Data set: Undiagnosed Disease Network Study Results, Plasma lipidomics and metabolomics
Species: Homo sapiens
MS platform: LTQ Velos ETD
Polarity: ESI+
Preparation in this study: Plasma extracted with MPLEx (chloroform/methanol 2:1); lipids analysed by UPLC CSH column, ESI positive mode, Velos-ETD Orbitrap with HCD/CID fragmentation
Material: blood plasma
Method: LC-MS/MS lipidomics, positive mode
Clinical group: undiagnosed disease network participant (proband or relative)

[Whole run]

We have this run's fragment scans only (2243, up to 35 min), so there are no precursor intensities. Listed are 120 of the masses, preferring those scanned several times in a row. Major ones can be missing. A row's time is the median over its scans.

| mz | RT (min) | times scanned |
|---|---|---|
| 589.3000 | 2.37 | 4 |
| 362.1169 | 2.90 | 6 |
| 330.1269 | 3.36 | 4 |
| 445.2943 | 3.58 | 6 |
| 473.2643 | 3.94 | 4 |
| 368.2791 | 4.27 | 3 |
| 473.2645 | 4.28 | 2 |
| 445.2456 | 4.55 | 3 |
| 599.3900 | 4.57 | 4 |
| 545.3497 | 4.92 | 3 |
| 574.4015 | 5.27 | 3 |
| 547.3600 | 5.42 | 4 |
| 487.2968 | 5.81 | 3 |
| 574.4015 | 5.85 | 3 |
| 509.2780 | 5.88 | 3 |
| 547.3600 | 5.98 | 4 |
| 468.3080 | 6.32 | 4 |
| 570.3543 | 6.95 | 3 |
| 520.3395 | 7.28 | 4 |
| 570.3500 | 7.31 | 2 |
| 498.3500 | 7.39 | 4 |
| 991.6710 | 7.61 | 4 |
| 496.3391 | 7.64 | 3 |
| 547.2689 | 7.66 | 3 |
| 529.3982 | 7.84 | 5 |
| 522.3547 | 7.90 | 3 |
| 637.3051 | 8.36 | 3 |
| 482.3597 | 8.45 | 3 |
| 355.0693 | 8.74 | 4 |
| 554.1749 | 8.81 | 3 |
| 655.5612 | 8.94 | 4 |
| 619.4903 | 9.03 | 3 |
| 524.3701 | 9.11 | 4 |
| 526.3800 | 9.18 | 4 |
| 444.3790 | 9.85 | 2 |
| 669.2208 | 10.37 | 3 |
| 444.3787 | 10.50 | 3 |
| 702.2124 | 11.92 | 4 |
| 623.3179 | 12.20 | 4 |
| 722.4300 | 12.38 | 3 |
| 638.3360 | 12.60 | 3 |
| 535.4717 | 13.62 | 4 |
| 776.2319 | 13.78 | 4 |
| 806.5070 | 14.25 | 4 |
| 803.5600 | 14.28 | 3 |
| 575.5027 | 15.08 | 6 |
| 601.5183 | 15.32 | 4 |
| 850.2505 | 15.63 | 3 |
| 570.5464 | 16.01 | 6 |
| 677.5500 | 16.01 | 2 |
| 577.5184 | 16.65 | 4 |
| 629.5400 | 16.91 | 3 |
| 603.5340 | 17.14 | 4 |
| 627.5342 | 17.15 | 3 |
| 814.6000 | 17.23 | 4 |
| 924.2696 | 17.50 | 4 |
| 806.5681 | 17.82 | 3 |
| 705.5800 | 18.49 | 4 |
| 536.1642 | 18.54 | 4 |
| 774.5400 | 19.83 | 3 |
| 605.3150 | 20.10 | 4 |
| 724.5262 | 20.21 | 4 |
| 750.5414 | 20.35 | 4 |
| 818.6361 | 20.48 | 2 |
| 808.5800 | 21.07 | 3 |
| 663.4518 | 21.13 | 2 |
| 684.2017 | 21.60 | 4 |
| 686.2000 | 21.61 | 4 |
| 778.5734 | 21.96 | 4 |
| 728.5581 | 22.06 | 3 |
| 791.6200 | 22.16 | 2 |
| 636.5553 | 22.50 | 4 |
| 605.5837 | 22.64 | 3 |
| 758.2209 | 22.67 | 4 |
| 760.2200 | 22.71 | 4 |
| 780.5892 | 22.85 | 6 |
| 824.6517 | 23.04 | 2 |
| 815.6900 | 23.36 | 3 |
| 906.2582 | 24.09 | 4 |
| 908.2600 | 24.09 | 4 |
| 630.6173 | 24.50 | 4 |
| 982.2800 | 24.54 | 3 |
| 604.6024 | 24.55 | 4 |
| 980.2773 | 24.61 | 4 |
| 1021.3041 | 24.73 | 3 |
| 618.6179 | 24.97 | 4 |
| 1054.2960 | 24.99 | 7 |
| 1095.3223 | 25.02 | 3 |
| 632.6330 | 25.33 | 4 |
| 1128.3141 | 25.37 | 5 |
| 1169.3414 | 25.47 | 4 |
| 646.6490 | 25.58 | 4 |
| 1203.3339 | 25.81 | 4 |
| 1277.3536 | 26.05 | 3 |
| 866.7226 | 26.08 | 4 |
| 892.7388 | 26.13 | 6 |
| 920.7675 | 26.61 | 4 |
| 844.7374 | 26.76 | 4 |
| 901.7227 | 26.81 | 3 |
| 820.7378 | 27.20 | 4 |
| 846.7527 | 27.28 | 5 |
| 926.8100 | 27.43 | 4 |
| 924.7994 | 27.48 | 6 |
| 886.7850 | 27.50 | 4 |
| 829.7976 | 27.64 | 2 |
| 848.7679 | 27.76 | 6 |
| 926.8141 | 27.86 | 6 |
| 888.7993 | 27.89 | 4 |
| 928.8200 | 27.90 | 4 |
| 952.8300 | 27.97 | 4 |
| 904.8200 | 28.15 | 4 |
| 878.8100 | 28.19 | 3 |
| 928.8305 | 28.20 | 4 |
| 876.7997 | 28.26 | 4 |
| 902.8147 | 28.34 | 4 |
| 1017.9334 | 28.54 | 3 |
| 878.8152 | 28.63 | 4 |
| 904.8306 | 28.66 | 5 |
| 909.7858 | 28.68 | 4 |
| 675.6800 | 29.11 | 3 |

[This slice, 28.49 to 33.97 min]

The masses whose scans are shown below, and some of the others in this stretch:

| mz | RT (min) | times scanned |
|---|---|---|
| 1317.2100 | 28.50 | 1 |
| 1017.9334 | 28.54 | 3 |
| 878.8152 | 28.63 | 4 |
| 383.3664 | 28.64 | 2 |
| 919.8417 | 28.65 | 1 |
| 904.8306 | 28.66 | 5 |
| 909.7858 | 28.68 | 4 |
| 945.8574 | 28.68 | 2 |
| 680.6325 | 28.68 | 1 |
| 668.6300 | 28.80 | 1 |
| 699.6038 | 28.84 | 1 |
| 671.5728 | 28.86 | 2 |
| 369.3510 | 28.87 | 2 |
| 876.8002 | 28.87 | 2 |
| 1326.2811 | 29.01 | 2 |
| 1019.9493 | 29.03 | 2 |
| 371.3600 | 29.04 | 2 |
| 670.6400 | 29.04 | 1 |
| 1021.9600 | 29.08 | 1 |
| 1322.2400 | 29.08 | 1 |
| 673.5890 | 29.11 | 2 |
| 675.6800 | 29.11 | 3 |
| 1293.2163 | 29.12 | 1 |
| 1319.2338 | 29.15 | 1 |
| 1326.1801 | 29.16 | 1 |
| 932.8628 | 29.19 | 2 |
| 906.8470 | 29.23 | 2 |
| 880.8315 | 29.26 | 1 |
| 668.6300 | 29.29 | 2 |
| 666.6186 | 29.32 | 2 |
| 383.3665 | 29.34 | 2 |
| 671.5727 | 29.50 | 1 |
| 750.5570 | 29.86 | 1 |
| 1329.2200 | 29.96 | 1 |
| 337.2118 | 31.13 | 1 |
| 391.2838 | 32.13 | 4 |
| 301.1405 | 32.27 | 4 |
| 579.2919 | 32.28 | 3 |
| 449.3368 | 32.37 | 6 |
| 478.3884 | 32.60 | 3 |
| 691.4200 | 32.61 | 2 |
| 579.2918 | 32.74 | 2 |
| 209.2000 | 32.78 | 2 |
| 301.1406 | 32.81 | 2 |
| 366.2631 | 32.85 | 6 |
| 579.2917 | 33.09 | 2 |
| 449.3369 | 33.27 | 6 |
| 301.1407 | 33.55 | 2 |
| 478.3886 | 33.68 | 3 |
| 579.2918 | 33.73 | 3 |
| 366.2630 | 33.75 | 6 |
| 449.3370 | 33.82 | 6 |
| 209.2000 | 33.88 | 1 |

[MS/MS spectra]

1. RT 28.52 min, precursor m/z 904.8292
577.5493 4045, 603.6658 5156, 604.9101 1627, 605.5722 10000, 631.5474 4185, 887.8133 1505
Tentative composition C57H110NO6+. Confidence 0.61.

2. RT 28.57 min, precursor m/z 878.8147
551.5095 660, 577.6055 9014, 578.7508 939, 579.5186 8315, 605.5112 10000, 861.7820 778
Tentative composition C55H108NO6+.

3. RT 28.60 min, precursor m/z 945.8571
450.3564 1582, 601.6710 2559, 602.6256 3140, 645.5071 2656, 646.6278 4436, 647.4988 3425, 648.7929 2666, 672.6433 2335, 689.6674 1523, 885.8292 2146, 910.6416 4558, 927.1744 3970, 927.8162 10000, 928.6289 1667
Tentative composition C59H113N2O6+. Another ion of the same compound would help confirm this.

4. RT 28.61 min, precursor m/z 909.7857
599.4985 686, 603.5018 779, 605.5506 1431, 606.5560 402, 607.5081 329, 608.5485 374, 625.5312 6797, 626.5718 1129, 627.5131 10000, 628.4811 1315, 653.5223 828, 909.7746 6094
Ion formula C57H106NaO6+; adduct and structure open. A better scan would help confirm this. Much of the strong signal is not assigned to this ion.

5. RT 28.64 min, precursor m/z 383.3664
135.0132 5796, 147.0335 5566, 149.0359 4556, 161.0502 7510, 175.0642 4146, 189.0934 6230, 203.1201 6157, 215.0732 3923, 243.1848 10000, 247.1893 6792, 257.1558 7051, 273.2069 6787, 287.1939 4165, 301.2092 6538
Ion formula C28H47+; adduct and structure open. A better scan would help confirm this. Much of the strong signal is not assigned to this ion.

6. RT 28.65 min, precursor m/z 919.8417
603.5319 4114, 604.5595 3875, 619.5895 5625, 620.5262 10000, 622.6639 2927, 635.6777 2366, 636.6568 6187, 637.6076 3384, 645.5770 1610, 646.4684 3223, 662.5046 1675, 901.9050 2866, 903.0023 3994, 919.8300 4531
Tentative composition C57H111N2O6+. Another ion of the same compound would help confirm this.

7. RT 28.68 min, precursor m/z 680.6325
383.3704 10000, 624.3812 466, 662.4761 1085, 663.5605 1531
Tentative composition C46H82NO2+.

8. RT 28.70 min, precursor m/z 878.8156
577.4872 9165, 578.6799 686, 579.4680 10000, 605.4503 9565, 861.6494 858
Tentative composition C55H108NO6+. Much of the strong signal is not assigned to this ion.

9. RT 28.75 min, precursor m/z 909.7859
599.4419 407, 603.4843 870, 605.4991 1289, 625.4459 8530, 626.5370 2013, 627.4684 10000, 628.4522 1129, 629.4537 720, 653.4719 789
Ion formula C57H106NaO6+; adduct and structure open. A better scan would help confirm this. Much of the strong signal is not assigned to this ion.

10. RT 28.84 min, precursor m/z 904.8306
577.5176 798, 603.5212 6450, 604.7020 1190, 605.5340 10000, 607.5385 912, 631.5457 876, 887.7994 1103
Tentative composition C57H110NO6+.

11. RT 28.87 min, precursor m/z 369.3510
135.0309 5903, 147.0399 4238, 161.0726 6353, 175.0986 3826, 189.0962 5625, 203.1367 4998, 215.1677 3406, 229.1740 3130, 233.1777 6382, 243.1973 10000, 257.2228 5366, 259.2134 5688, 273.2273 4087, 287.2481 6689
Ion formula C27H45+; adduct and structure open. A better scan would help confirm this. Much of the strong signal is not assigned to this ion.

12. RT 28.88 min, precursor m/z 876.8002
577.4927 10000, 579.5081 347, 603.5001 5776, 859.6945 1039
Tentative composition C55H106NO6+. Much of the strong signal is not assigned to this ion.

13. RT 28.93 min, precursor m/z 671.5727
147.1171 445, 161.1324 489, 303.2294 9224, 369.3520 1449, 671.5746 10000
Tentatively the lipid CE 18:2 (C45H76O2, [M+Na]+). Confidence 0.58.
Fragment ions:
147.1171 C11H15+
161.1324 C12H17+
303.2294 C18H32NaO2+
369.3520 C27H45+
671.5746 C45H76NaO2+ precursor

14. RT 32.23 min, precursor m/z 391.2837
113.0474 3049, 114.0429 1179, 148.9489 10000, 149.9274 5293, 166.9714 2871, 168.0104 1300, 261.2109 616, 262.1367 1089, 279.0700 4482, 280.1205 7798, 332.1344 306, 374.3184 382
Tentative composition C24H39O4+. A better scan would help confirm this. Much of the strong signal is not assigned to this ion.

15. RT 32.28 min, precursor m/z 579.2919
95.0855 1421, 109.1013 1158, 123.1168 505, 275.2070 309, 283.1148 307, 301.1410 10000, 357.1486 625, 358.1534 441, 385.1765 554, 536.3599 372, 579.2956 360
Tentative composition C32H44NaO8+. Confidence 0.59.
Fragment ions:
95.0855 C7H11+
109.1013 C8H13+
123.1168 C9H15+
301.1410 C16H22NaO4+
385.1765 C24H26NaO3+
579.2956 C32H44NaO8+ precursor

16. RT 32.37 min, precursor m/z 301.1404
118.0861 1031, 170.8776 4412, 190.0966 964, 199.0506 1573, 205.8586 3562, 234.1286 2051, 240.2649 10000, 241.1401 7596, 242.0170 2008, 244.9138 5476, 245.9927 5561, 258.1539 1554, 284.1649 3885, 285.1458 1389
Tentative composition C16H22NaO4+. A better scan would help confirm this.

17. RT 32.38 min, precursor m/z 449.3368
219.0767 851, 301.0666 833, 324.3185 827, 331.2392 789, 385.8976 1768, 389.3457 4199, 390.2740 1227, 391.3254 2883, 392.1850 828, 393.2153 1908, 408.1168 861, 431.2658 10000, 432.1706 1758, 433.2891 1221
Tentative composition C26H45N2O4+. A better scan would help confirm this. Much of the strong signal is not assigned to this ion.

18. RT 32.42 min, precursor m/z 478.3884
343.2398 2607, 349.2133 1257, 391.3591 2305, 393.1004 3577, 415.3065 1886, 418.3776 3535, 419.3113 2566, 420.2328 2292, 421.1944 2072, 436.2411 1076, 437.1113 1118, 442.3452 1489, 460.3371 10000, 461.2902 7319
Tentative composition C29H52NO4+. Much of the strong signal is not assigned to this ion.

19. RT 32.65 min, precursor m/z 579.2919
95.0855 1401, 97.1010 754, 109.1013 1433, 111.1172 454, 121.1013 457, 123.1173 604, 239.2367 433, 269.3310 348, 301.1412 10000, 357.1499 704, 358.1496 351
Tentative composition C32H44NaO8+. Confidence 0.59.
Fragment ions:
95.0855 C7H11+
97.1010 C7H13+
109.1013 C8H13+
111.1172 C8H15+
121.1013 C9H13+
123.1173 C9H15+
239.2367 C16H31O+
301.1412 C16H22NaO4+

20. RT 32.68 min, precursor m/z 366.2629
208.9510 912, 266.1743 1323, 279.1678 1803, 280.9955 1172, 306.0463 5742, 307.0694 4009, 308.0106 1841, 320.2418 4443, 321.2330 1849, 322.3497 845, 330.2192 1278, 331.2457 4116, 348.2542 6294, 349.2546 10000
Tentative composition C21H36NO4+. Much of the strong signal is not assigned to this ion.

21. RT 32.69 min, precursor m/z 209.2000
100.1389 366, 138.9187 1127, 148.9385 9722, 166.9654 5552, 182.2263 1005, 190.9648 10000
Likely siloxane background ion. A better scan would help confirm this. Confidence 0.93.

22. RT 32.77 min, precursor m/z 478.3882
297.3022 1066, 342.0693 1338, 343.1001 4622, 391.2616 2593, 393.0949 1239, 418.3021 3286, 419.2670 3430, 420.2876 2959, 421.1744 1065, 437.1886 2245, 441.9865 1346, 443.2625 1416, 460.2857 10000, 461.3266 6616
Tentative composition C29H52NO4+. A better scan would help confirm this. Much of the strong signal is not assigned to this ion.

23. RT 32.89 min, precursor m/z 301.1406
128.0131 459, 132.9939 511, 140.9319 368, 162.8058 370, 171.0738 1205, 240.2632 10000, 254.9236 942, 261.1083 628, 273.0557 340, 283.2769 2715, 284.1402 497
Tentative composition C16H22NaO4+. A better scan would help confirm this. Much of the strong signal is not assigned to this ion.

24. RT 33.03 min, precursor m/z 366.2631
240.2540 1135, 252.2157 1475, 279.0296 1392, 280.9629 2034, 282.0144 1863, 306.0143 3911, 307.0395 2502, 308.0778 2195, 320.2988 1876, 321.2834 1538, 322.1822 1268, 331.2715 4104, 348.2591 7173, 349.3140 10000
Tentative composition C21H36NO4+. A better scan would help confirm this. Much of the strong signal is not assigned to this ion.

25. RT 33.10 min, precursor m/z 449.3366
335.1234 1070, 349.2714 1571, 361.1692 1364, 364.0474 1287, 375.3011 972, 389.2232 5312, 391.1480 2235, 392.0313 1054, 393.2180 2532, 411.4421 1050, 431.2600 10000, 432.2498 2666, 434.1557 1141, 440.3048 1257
Ion formula C26H45N2O4+; adduct and structure open. A better scan would help confirm this. Much of the strong signal is not assigned to this ion.

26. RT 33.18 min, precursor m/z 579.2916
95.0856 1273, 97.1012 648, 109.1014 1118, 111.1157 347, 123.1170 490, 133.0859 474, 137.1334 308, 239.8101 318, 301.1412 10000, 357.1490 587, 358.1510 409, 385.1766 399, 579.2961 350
Tentative composition C32H44NaO8+. Confidence 0.59.
Fragment ions:
95.0856 C7H11+
97.1012 C7H13+
109.1014 C8H13+
123.1170 C9H15+
301.1412 C16H22NaO4+
579.2961 C32H44NaO8+ precursor

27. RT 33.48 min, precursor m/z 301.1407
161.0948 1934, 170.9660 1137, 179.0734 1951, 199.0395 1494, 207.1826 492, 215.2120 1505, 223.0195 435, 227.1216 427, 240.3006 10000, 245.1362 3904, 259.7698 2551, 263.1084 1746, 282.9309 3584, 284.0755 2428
Tentative composition C16H22NaO4+. A better scan would help confirm this. Much of the strong signal is not assigned to this ion.

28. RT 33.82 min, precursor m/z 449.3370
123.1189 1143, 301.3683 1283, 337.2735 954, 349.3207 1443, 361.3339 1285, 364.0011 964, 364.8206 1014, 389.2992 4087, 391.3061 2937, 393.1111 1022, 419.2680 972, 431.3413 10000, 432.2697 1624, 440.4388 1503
Tentative composition C26H45N2O4+. A better scan would help confirm this. Much of the strong signal is not assigned to this ion.

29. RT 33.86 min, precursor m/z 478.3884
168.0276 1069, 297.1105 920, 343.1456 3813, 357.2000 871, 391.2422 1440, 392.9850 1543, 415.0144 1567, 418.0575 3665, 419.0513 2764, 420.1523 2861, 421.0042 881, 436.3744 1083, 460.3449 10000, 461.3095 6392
Tentative composition C29H52NO4+. Much of the strong signal is not assigned to this ion.

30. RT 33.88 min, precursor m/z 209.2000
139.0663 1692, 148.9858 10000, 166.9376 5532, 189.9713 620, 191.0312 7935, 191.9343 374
Likely siloxane background ion. A better scan would help confirm this. Confidence 0.88.

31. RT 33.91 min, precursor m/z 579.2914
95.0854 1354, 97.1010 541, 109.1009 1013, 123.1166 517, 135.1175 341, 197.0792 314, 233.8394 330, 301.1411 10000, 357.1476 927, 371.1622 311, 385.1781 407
Tentative composition C32H44NaO8+. Confidence 0.59.
Fragment ions:
95.0854 C7H11+
97.1010 C7H13+
109.1009 C8H13+
123.1166 C9H15+
301.1411 C16H22NaO4+
357.1476 C22H22NaO3+
385.1781 C24H26NaO3+

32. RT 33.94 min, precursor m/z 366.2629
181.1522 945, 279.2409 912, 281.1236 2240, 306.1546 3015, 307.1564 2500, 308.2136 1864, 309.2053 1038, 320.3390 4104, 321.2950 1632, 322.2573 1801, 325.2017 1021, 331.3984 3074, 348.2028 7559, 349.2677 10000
Tentative composition C21H36NO4+. A better scan would help confirm this. Much of the strong signal is not assigned to this ion.

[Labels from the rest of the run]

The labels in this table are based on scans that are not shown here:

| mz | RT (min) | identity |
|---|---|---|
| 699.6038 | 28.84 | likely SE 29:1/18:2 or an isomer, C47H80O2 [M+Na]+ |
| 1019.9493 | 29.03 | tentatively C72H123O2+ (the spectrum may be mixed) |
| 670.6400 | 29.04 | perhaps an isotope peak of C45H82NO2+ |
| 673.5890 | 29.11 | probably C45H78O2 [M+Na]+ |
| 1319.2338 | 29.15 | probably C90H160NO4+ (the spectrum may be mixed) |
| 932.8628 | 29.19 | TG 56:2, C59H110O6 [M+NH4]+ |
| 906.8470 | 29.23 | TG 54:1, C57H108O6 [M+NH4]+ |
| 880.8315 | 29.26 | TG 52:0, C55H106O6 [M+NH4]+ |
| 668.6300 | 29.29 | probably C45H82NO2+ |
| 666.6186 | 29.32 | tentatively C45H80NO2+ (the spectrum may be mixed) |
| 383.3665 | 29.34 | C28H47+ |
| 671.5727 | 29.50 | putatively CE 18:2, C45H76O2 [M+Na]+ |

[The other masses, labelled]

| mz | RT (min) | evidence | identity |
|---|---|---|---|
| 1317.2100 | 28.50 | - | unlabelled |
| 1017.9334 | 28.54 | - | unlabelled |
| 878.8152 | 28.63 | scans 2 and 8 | tentatively C55H108NO6+ |
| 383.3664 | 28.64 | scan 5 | probably C28H47+ (the spectrum may be mixed) |
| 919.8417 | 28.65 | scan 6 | tentatively C57H111N2O6+ |
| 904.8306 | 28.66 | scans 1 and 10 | tentatively C57H110NO6+ |
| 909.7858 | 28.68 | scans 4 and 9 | probably C57H106NaO6+ (the spectrum may be mixed) |
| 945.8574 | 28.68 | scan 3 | tentatively C59H113N2O6+ |
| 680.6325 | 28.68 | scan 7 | tentatively C46H82NO2+ |
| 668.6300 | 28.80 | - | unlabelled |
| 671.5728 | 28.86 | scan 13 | tentatively CE 18:2, C45H76O2 [M+Na]+ |
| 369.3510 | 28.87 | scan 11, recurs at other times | probably C27H45+ (the spectrum may be mixed) (perhaps background, or a peak's tail) |
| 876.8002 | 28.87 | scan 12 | tentatively C55H106NO6+ (the spectrum may be mixed) |
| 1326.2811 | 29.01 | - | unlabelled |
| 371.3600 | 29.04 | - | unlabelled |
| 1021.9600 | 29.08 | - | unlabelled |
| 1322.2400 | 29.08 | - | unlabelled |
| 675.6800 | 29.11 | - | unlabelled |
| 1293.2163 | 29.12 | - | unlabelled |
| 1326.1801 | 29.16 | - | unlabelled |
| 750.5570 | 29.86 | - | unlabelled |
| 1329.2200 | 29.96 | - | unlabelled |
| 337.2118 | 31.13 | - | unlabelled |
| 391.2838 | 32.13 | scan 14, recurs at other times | tentatively C24H39O4+ (the spectrum may be mixed) (perhaps background, or a peak's tail) |
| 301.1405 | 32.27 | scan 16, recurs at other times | tentatively C16H22NaO4+ (perhaps background, or a peak's tail) |
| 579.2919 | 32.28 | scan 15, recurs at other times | tentatively C32H44NaO8+ (perhaps background, or a peak's tail) |
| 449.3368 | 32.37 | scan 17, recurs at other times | tentatively C26H45N2O4+ (the spectrum may be mixed) (perhaps background, or a peak's tail) |
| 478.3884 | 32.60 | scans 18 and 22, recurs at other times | tentatively C29H52NO4+ (the spectrum may be mixed) (perhaps background, or a peak's tail) |
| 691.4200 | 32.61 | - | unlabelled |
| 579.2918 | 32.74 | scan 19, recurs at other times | tentatively C32H44NaO8+ (perhaps background, or a peak's tail) |
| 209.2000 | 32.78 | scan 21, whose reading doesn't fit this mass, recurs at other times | unlabelled (perhaps background, or a peak's tail) |
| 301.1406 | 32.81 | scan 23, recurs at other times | tentatively C16H22NaO4+ (the spectrum may be mixed) (perhaps background, or a peak's tail) |
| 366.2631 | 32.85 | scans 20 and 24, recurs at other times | tentatively C21H36NO4+ (the spectrum may be mixed) (perhaps background, or a peak's tail) |
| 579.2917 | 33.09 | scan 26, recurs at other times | tentatively C32H44NaO8+ (perhaps background, or a peak's tail) |
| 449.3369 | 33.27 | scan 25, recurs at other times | probably C26H45N2O4+ (the spectrum may be mixed) (perhaps background, or a peak's tail) |
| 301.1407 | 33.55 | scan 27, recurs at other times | tentatively C16H22NaO4+ (the spectrum may be mixed) (perhaps background, or a peak's tail) |
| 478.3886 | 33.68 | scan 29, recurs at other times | tentatively C29H52NO4+ (the spectrum may be mixed) (perhaps background, or a peak's tail) |
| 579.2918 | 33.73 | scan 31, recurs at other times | tentatively C32H44NaO8+ (perhaps background, or a peak's tail) |
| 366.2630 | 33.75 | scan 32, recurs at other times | tentatively C21H36NO4+ (the spectrum may be mixed) (perhaps background, or a peak's tail) |
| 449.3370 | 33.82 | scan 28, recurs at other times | tentatively C26H45N2O4+ (the spectrum may be mixed) (perhaps background, or a peak's tail) |
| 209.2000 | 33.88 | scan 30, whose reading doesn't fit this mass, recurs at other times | unlabelled (perhaps background, or a peak's tail) |